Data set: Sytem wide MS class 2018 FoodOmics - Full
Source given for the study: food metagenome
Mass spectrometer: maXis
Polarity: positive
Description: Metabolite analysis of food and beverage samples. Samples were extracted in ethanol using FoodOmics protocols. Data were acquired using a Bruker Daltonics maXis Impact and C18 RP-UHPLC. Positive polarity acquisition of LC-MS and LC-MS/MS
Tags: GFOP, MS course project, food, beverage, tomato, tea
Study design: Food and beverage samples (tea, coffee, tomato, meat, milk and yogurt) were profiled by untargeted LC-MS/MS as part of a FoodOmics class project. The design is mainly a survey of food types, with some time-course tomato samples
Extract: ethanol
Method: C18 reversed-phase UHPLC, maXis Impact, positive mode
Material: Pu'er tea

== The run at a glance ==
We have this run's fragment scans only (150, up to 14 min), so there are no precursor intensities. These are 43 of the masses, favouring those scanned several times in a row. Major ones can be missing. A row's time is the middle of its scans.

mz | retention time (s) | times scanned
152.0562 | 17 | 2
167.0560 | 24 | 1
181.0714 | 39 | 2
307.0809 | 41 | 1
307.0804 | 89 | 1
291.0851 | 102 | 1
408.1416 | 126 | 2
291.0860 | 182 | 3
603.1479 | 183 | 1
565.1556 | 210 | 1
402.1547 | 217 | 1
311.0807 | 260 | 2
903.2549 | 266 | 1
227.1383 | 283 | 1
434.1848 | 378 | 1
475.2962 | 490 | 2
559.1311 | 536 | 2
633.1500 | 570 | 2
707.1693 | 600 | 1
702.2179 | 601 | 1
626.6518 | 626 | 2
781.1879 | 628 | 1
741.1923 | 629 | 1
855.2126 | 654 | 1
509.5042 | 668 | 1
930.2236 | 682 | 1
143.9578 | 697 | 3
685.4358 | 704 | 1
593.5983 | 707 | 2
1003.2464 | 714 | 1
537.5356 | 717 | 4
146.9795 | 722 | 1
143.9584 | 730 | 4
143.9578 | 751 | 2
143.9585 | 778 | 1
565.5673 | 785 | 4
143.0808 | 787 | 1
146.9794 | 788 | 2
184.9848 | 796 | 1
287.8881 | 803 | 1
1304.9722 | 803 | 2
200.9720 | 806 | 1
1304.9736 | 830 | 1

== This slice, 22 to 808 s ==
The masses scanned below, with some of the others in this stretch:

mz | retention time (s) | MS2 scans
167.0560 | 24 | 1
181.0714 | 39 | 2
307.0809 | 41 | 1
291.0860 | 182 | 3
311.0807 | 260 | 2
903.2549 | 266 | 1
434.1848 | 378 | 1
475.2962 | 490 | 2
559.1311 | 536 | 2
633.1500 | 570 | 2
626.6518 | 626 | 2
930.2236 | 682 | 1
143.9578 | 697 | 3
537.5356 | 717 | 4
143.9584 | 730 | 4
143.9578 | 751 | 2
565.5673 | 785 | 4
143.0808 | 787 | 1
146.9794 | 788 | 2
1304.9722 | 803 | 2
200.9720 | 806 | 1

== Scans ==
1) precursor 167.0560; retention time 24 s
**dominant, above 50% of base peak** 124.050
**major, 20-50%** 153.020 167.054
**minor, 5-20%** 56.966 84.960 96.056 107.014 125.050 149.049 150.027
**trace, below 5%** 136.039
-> Mass differences fit HNCO to 124.050. Best ion formula, uncertain: C6H7N4O2+. The call may need more than this one scan. Confidence 0.64.
Possible structures for C6H6N4O2 [M+H]+ (probability):
- 7-methylxanthine, Cn1cnc2nc(O)nc(O)c21, p=7%
- Cn1c(O)nc(O)c2ncnc1-2 (in silico), p=3%
- none of these, p=90%

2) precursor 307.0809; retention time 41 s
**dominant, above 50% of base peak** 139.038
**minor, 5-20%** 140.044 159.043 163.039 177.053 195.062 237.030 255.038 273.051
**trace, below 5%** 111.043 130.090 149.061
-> Composition C15H15O7+; not identified further. This scan alone may not settle the call.

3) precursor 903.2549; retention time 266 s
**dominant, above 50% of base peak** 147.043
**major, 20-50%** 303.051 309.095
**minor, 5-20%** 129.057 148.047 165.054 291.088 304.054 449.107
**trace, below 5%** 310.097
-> Composition C42H47O22+; not identified further.

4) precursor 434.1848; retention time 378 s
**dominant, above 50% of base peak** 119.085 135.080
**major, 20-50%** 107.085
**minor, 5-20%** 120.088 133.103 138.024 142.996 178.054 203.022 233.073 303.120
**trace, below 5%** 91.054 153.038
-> Low-mass fragments fit 119.085 C9H11+, 107.085 C8H11+.

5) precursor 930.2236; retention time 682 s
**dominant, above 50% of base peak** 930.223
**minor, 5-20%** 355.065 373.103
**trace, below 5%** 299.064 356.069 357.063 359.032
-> Likely siloxane background ion. This scan alone may not settle the call. Confidence 0.93.

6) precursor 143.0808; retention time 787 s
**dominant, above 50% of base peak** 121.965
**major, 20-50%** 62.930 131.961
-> Best ion formula, uncertain: C6H11N2O2+. Much of the strong signal is not assigned to this ion.

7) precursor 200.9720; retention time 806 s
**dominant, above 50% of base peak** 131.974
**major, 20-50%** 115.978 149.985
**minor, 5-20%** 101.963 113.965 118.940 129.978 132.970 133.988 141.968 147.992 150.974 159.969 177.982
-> Likely inorganic or metal-containing ion. Confidence 0.80.

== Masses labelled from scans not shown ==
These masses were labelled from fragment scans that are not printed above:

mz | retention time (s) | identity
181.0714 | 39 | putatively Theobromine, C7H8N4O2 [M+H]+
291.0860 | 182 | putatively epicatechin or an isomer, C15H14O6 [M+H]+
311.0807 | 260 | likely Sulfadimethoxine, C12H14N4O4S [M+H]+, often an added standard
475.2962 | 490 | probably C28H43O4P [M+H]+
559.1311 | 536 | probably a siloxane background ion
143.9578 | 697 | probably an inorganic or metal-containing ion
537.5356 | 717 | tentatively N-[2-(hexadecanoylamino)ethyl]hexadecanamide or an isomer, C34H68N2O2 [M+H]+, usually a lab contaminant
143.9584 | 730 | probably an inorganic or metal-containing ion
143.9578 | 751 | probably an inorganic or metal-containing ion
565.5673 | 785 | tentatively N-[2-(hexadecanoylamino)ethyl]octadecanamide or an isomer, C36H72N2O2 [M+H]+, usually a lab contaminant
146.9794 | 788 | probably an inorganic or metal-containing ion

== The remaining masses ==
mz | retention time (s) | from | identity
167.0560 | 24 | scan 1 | tentatively C6H7N4O2+
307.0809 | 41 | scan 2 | probably C15H15O7+
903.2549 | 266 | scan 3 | probably C42H47O22+
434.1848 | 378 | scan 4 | no label
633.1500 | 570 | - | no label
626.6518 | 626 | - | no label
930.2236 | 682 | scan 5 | probably a siloxane background ion
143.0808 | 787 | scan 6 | tentatively C6H11N2O2+ (the spectrum may be mixed)
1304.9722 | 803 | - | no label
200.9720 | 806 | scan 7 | probably an inorganic or metal-containing ion